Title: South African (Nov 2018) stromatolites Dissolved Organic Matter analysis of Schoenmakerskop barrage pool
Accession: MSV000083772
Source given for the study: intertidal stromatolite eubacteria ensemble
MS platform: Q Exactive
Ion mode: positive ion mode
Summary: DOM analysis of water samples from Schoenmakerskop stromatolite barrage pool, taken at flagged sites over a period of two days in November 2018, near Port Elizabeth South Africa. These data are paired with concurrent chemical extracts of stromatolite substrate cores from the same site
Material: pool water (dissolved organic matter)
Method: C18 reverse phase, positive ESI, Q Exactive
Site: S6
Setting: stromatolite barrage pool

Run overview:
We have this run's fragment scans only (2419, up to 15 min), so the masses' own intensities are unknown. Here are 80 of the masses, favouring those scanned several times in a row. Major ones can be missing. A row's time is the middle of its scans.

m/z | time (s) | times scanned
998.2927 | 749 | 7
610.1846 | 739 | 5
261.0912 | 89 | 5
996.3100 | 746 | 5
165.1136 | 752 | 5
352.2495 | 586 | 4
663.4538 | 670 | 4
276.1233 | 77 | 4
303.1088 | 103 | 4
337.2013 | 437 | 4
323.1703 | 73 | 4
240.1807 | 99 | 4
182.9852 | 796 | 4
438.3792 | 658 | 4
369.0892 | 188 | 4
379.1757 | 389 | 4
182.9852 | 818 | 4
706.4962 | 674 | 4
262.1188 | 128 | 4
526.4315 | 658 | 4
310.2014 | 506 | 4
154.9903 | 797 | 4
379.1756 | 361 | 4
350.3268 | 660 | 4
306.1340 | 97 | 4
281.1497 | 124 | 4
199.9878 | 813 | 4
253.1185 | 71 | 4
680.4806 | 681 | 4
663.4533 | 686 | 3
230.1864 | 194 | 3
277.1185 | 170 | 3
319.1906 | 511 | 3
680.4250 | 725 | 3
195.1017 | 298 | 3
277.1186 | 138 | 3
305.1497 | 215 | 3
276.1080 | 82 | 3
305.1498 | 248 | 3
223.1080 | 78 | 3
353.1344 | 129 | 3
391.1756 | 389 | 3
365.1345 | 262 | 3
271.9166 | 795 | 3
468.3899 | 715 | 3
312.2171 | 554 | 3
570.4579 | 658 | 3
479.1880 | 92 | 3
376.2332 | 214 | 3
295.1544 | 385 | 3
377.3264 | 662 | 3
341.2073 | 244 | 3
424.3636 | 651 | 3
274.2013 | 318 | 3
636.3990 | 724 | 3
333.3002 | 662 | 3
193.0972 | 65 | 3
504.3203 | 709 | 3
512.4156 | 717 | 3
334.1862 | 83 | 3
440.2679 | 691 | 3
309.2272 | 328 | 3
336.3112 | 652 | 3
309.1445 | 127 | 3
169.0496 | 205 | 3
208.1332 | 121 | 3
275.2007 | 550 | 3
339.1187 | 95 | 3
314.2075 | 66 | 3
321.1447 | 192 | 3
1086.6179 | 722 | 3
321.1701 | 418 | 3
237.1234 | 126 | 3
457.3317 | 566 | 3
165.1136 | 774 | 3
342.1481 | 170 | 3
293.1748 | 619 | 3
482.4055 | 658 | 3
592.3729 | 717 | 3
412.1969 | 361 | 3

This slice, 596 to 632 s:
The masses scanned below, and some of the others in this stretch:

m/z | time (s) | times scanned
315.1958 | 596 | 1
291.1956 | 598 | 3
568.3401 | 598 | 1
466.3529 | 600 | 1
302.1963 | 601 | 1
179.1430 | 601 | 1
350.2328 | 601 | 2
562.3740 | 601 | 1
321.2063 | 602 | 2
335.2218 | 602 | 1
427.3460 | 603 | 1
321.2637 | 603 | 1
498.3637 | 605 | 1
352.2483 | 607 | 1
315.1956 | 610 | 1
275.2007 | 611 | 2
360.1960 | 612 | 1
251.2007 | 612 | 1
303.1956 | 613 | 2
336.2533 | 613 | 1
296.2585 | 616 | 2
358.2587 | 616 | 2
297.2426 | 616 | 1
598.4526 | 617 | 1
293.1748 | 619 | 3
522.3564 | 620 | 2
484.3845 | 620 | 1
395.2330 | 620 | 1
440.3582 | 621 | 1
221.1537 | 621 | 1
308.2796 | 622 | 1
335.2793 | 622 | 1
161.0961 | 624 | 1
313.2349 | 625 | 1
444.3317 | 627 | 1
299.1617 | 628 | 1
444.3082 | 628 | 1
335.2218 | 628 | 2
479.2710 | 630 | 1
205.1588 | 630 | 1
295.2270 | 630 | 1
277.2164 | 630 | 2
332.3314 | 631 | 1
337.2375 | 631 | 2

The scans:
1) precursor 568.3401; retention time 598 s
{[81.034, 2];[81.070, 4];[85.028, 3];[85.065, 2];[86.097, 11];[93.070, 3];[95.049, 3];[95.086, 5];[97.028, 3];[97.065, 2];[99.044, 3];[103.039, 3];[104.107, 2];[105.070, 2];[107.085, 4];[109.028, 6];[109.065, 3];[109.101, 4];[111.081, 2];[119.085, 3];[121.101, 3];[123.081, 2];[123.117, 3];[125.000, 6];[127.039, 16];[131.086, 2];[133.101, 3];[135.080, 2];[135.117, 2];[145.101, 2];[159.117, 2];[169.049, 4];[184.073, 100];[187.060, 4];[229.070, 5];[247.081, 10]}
Ion formula C30H51NO7P+; adduct and structure open. Confidence 0.99. Class: Glycerophospholipids.
Peak formulas, by exact mass:
86.097 C5H12N+
95.086 C7H11+
109.028 C6H5O2+
125.000 C2H6O4P+
127.039 C6H7O3+
169.049 C8H9O4+
184.073 C5H15NO4P+

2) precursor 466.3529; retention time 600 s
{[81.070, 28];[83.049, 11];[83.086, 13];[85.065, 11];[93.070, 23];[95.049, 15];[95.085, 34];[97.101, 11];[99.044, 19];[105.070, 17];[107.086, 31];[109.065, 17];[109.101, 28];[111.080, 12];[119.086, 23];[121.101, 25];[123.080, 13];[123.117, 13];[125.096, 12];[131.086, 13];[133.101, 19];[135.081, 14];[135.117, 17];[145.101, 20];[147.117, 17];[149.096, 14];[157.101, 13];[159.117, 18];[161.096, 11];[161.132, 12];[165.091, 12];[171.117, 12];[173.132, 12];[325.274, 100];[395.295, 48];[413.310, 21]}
Ion formula C27H48NO5+; adduct and structure open. Confidence 0.99.
Peak formulas, by exact mass:
81.070 C6H9+
83.049 C5H7O+
83.086 C6H11+
85.065 C5H9O+
93.070 C7H9+
95.049 C6H7O+
95.085 C7H11+
97.101 C7H13+
99.044 C5H7O2+
105.070 C8H9+
107.086 C8H11+
109.065 C7H9O+
109.101 C8H13+
111.080 C7H11O+
119.086 C9H11+
123.117 C9H15+
125.096 C8H13O+
131.086 C10H11+
135.081 C9H11O+
135.117 C10H15+
145.101 C11H13+
147.117 C11H15+
149.096 C10H13O+
157.101 C12H13+
159.117 C12H15+
161.096 C11H13O+
161.132 C12H17+
165.091 C10H13O2+
171.117 C13H15+
173.132 C13H17+
325.274 C20H37O3+
395.295 C27H39O2+

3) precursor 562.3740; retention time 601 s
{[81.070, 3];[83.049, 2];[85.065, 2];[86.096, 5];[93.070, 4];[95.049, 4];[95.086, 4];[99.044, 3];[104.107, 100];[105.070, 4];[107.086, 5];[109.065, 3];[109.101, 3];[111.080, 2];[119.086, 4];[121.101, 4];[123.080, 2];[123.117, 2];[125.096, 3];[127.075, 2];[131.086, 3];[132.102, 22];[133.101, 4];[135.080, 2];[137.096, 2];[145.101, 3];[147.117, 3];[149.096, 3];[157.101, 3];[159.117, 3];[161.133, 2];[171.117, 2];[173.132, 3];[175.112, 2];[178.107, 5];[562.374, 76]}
[M+H]+ of C32H51NO7; a weak lead is LDGCC 22:6, CCC=CCC=CCC=CCC=CCC=CCC=CCCC(=O)OCC(O)COC(OCC[N+](C)(C)C)C(=O)[O-] or something close to it. Confidence 0.64.
Peak formulas, by exact mass:
86.096 C5H12N+
95.086 C7H11+
104.107 C5H14NO+
107.086 C8H11+
132.102 C6H14NO2+
178.107 C7H16NO4+
562.374 precursor

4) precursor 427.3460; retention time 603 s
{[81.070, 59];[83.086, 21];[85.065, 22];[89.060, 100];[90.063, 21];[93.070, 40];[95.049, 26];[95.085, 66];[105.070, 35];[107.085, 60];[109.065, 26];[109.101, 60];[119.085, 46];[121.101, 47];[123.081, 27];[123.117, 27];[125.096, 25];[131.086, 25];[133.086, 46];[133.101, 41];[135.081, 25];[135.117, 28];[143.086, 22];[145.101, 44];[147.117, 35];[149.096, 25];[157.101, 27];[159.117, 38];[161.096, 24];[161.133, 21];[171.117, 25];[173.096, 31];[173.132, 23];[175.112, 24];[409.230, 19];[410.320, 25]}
C21H48NO7+; most likely C21H44O7 as [M+NH4]+. No structure assigned. What was isolated is the M+1 isotope of that ion. Confidence 0.77.

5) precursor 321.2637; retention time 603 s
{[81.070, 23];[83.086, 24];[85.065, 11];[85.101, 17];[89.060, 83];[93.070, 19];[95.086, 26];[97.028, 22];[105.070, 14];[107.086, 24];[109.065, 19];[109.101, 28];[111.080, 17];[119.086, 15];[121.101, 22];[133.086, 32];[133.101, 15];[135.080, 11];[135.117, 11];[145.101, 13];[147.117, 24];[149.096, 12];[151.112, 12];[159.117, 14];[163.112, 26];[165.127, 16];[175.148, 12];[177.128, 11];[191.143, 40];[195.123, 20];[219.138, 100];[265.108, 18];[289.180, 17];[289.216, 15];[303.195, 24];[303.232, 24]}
C17H37O5+; most likely C17H36O5 as [M+H]+. No structure assigned. Confidence 0.91. Class: Organooxygen compounds. A better scan would help confirm this.
Peak formulas, by exact mass:
81.070 C6H9+
83.086 C6H11+
85.065 C5H9O+
85.101 C6H13+
93.070 C7H9+
95.086 C7H11+
97.028 C5H5O2+
105.070 C8H9+
107.086 C8H11+
109.065 C7H9O+
109.101 C8H13+
111.080 C7H11O+
119.086 C9H11+
135.080 C9H11O+
135.117 C10H15+
145.101 C11H13+
147.117 C11H15+
149.096 C10H13O+
151.112 C10H15O+
159.117 C12H15+
163.112 C11H15O+
165.127 C11H17O+
175.148 C13H19+
195.123 C8H19O5+

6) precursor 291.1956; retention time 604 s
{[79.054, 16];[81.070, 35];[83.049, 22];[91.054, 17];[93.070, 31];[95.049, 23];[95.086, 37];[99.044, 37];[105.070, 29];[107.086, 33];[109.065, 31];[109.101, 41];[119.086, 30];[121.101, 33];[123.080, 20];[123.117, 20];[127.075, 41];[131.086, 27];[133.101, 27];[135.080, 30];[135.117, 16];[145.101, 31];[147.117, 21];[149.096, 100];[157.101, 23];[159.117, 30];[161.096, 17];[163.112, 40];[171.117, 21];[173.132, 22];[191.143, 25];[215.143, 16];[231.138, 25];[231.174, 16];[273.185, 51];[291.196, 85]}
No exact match. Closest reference: Normethandrone, CC1(O)CCC2C3CCC4=CC(=O)CCC4C3CCC21C ([M+H]+ 289.2162), shifted by +1.9793 (+O -CH2). (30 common, 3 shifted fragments) Likely C18H26O3, observed as [M+H]+. The scaffold is a hypothesis.
Peak formulas, by exact mass:
79.054 C6H7+
81.070 C6H9+
83.049 C5H7O+
91.054 C7H7+
93.070 C7H9+
95.049 C6H7O+
95.086 C7H11+
105.070 C8H9+
107.086 C8H11+
109.065 C7H9O+
109.101 C8H13+
119.086 C9H11+
123.117 C9H15+
131.086 C10H11+
135.080 C9H11O+
135.117 C10H15+
145.101 C11H13+
147.117 C11H15+
149.096 C10H13O+
157.101 C12H13+
159.117 C12H15+
161.096 C11H13O+
163.112 C11H15O+
171.117 C13H15+
173.132 C13H17+
215.143 C15H19O+ (C3H8O2 lost)
231.174 C16H23O+ (C2H4O2 lost)
273.185 C18H25O2+ (H2O lost)
291.196 precursor

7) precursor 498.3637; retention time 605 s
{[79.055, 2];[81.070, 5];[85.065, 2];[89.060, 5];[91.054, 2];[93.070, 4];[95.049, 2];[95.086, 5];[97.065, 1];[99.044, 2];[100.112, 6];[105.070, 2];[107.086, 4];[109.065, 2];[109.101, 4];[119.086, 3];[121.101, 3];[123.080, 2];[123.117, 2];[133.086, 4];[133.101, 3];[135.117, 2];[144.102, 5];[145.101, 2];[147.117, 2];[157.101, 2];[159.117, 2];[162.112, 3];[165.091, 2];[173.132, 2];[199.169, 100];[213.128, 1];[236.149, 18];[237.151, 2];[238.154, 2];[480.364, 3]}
Ion formula probably C24H52NO9+. This spectrum alone may not be enough to confirm it. Confidence 0.72.
Peak formulas, by exact mass:
81.070 C6H9+
89.060 C4H9O2+
95.086 C7H11+
199.169 C12H23O2+
236.149 C10H22NO5+

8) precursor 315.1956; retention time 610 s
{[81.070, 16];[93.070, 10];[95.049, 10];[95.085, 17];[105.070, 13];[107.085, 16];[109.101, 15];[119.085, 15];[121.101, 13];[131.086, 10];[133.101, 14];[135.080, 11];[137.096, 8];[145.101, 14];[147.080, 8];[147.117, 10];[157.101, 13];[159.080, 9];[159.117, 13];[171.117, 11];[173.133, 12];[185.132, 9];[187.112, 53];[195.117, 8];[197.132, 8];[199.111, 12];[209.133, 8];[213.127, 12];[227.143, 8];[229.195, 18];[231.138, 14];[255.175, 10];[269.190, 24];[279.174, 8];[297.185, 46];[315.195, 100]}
[M+H]+ of C20H26O3; a weak lead is CC(C)c1ccc2c(c1)C(=O)CC1C(C)(C(=O)O)CCCC21C or something close to it. Confidence 0.54. Class: Prenol lipids.
Peak formulas, by exact mass:
81.070 C6H9+
93.070 C7H9+
95.049 C6H7O+
95.085 C7H11+
105.070 C8H9+
107.085 C8H11+
109.101 C8H13+
119.085 C9H11+
131.086 C10H11+
135.080 C9H11O+
137.096 C9H13O+
145.101 C11H13+
147.080 C10H11O+
147.117 C11H15+
157.101 C12H13+
159.080 C11H11O+
159.117 C12H15+
171.117 C13H15+
173.133 C13H17+
185.132 C14H17+
187.112 C13H15O+
195.117 C15H15+
197.132 C15H17+
199.111 C14H15O+
209.133 C16H17+
213.127 C15H17O+
227.143 C16H19O+ (C4H8O2 lost)
229.195 C17H25+ (C3H2O3 lost)
231.138 C15H19O2+ (C5H8O lost)
255.175 C18H23O+ (C2H4O2 lost)
269.190 C19H25O+ (CH2O2 lost)
279.174 C20H23O+ (2 H2O lost)
297.185 C20H25O2+ (H2O lost)
315.195 precursor
Possible structures for C20H26O3 [M+H]+ (probability):
CC(C)c1ccc2c(c1)C(=O)CC1C(C)(C(=O)O)CCCC21C, p=12%
something else, p=88%

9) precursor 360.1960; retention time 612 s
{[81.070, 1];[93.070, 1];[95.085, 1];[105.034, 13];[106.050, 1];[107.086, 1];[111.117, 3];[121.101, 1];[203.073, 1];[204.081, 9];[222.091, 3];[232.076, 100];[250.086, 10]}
Ion formula C24H26NO2+; adduct and structure open. Confidence 1.00. Class: Benzene and substituted derivatives.
Peak formulas, by exact mass:
105.034 C7H5O+
204.081 C15H10N+
232.076 C16H10NO+
250.086 C16H12NO2+

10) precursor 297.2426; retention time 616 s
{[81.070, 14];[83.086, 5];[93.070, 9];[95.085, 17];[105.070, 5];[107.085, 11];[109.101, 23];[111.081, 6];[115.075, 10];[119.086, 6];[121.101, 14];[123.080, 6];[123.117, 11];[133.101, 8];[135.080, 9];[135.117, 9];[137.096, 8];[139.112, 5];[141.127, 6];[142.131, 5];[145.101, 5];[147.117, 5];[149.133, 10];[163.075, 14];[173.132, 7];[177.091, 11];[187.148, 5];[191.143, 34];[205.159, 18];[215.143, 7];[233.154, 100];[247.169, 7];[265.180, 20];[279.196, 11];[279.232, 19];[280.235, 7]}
Ion formula C18H33O3+; adduct and structure open. Some main peaks are unassigned, so the spectrum may be mixed.

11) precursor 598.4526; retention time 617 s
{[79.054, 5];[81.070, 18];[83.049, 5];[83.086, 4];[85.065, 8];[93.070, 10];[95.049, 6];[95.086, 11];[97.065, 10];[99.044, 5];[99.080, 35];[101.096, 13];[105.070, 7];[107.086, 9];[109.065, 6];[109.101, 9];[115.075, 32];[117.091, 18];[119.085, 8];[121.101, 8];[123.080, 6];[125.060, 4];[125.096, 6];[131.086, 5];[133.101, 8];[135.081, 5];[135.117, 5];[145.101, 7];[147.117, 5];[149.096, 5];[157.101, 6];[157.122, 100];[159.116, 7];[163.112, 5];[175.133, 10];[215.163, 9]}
C30H64NO10+; most likely C30H60O10 as [M+NH4]+. No structure assigned. Confidence 0.82.
Peak formulas, by exact mass:
79.054 C6H7+
81.070 C6H9+
83.049 C5H7O+
83.086 C6H11+
85.065 C5H9O+
93.070 C7H9+
95.049 C6H7O+
95.086 C7H11+
97.065 C6H9O+
99.044 C5H7O2+
99.080 C6H11O+
101.096 C6H13O+
105.070 C8H9+
107.086 C8H11+
109.065 C7H9O+
109.101 C8H13+
115.075 C6H11O2+
117.091 C6H13O2+
119.085 C9H11+
125.060 C7H9O2+
125.096 C8H13O+
131.086 C10H11+
135.081 C9H11O+
135.117 C10H15+
145.101 C11H13+
147.117 C11H15+
149.096 C10H13O+
157.101 C12H13+
157.122 C9H17O2+
159.116 C12H15+
163.112 C11H15O+
175.133 C9H19O3+
Possible structures for C30H60O10 [M+NH4]+ (probability):
C=CCOCC(C)OCC(C)OCC(C)OCC(C)OCC(C)OCC(C)OCC(C)OCC(C)OCC(C)O (in silico), p=9%
1,5,9,13,17,21,25,29,33,37-decaoxacyclotetracontane, C1COCCCOCCCOCCCOCCCOCCCOCCCOCCCOCCCOCCCOC1, p=5%
C=CCOC(C)COC(C)COC(C)COC(C)COC(C)COC(C)COC(C)COC(C)COC(C)CO (in silico), p=3%
something else, p=83%

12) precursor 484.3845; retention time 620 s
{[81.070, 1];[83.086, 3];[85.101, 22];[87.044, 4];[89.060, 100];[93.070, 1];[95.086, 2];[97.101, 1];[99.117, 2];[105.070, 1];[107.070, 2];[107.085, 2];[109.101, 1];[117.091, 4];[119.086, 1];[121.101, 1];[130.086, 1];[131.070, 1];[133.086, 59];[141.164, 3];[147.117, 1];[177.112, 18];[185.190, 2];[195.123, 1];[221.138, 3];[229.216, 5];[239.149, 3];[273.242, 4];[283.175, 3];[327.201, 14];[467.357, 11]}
[M+NH4]+ of C24H50O8; a weak lead is CCCCCCCCCCOCCOCCOCCOCCOCCOCCOCCO or something close to it. Confidence 0.66. Class: Organooxygen compounds.
Peak formulas, by exact mass:
85.101 C6H13+
89.060 C4H9O2+
117.091 C6H13O2+
177.112 C8H17O4+
229.216 C14H29O2+
327.201 C14H31O8+
467.357 C24H51O8+ (NH3 lost)

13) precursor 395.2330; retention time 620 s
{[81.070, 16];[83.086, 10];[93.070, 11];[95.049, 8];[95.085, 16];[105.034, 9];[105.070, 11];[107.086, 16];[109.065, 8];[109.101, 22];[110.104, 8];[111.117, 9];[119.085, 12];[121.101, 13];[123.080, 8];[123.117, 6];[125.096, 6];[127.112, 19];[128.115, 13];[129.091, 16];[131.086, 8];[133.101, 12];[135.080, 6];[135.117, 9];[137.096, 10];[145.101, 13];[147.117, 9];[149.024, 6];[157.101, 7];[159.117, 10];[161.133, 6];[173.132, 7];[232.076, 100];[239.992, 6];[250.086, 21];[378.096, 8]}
Ion formula C24H31N2O3+; adduct and structure open. Confidence 0.96. Class: Benzene and substituted derivatives. A better scan would help confirm this.
Peak formulas, by exact mass:
81.070 C6H9+
83.086 C6H11+
93.070 C7H9+
95.049 C6H7O+
95.085 C7H11+
105.034 C7H5O+
105.070 C8H9+
107.086 C8H11+
109.065 C7H9O+
109.101 C8H13+
111.117 C8H15+
119.085 C9H11+
123.117 C9H15+
125.096 C8H13O+
127.112 C8H15O+
129.091 C7H13O2+
131.086 C10H11+
135.080 C9H11O+
135.117 C10H15+
137.096 C9H13O+
145.101 C11H13+
147.117 C11H15+
149.024 C8H5O3+
157.101 C12H13+
159.117 C12H15+
161.133 C12H17+
173.132 C13H17+
250.086 C16H12NO2+

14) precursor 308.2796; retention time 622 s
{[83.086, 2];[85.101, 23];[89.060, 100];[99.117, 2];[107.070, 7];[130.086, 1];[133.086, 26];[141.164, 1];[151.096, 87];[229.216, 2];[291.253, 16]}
[M+NH4]+ of C16H34O4; a weak lead is 2-[2-(2-decoxyethoxy)ethoxy]ethanol, CCCCCCCCCCOCCOCCOCCO or something close to it. Confidence 0.56. Class: Organooxygen compounds.
Peak formulas, by exact mass:
85.101 C6H13+
107.070 C4H11O3+
151.096 C6H15O4+
291.253 C16H35O4+ (NH3 lost)

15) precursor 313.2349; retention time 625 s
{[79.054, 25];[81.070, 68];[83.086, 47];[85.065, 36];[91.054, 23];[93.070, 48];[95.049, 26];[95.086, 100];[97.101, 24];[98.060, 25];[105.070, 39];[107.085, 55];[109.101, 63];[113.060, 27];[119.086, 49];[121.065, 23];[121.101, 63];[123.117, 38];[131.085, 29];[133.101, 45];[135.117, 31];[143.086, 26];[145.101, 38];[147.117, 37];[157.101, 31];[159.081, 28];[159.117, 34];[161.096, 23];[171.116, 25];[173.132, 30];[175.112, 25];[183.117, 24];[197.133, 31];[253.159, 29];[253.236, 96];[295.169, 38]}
Appears at about the same time as scan 14, and together they fit one molecule, C16H34O4, as [M+NH4]+ there and [M+Na]+ here. So this ion is probably C16H34NaO4+.
Peak formulas, by exact mass:
79.054 C6H7+
81.070 C6H9+
83.086 C6H11+
85.065 C5H9O+
91.054 C7H7+
93.070 C7H9+
95.049 C6H7O+
95.086 C7H11+
97.101 C7H13+
105.070 C8H9+
107.085 C8H11+
109.101 C8H13+
113.060 C6H9O2+
119.086 C9H11+
123.117 C9H15+
135.117 C10H15+
147.117 C11H15+

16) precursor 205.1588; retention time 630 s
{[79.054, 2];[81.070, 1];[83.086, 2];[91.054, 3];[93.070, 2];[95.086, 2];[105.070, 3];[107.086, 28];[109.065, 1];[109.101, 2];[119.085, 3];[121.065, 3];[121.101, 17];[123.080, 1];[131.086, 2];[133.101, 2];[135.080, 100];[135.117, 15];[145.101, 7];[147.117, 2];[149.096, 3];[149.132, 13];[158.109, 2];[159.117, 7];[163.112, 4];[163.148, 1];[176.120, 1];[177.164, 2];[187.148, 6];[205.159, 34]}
Ion formula C14H21O+; adduct and structure open. Confidence 1.00.
Peak formulas, by exact mass:
107.086 C8H11+ (C6H10O lost)
135.080 C9H11O+ (C5H10 lost)
135.117 C10H15+ (C4H6O lost)
145.101 C11H13+ (C3H8O lost)
149.132 C11H17+ (C3H4O lost)
159.117 C12H15+ (C2H6O lost)
163.112 C11H15O+ (C3H6 lost)
187.148 C14H19+ (H2O lost)
205.159 precursor

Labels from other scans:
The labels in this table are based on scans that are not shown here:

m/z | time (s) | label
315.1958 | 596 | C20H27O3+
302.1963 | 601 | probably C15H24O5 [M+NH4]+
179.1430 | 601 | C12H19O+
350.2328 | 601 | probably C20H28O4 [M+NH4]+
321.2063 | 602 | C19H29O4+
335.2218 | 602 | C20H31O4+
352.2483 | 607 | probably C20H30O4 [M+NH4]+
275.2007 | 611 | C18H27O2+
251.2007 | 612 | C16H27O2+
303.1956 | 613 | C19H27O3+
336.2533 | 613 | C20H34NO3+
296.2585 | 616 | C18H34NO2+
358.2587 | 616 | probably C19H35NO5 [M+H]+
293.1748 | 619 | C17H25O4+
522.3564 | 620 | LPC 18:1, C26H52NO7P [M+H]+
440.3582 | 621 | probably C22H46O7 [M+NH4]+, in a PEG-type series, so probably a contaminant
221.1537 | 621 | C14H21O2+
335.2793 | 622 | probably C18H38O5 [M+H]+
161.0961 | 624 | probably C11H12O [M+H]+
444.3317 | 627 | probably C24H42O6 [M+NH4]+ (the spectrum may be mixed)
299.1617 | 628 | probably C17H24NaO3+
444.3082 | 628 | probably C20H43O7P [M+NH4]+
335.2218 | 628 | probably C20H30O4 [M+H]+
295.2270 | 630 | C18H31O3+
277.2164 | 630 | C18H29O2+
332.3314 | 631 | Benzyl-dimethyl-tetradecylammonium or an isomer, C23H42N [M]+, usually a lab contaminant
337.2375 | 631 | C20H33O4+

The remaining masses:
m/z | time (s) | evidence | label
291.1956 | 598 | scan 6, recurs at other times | probably C18H26O3 [M+H]+ (perhaps background, or a peak's tail)
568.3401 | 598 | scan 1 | C30H51NO7P+
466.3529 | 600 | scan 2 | C27H48NO5+
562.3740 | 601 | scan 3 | tentatively LDGCC 22:6 or an isomer, C32H51NO7 [M+H]+
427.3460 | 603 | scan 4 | perhaps an isotope peak of C21H48NO7+
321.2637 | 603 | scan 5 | probably C17H36O5 [M+H]+
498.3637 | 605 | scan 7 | tentatively C24H52NO9+
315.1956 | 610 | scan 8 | tentatively CC(C)c1ccc2c(c1)C(=O)CC1C(C)(C(=O)O)CCCC21C or an isomer, C20H26O3 [M+H]+
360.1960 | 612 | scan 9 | C24H26NO2+
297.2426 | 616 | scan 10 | probably C18H33O3+ (the spectrum may be mixed)
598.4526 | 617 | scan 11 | probably C30H60O10 [M+NH4]+
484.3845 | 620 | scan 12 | tentatively CCCCCCCCCCOCCOCCOCCOCCOCCOCCOCCO or an isomer, C24H50O8 [M+NH4]+, usually a lab contaminant
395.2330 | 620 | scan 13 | probably C24H31N2O3+
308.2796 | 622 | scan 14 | tentatively 2-[2-(2-decoxyethoxy)ethoxy]ethanol or an isomer, C16H34O4 [M+NH4]+, usually a lab contaminant
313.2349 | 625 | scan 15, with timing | probably [M+Na]+ of the molecule that gives 308.2796 (tentatively 2-[2-(2-decoxyethoxy)ethoxy]ethanol or an isomer), usually a lab contaminant
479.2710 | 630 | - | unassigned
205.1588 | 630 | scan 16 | C14H21O+

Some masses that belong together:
- At 622 s, 2 masses probably come from one molecule, tentatively 2-[2-(2-decoxyethoxy)ethoxy]ethanol or an isomer (C16H34O4), usually a lab contaminant: 308.2796 [M+NH4]+ and 313.2349 [M+Na]+.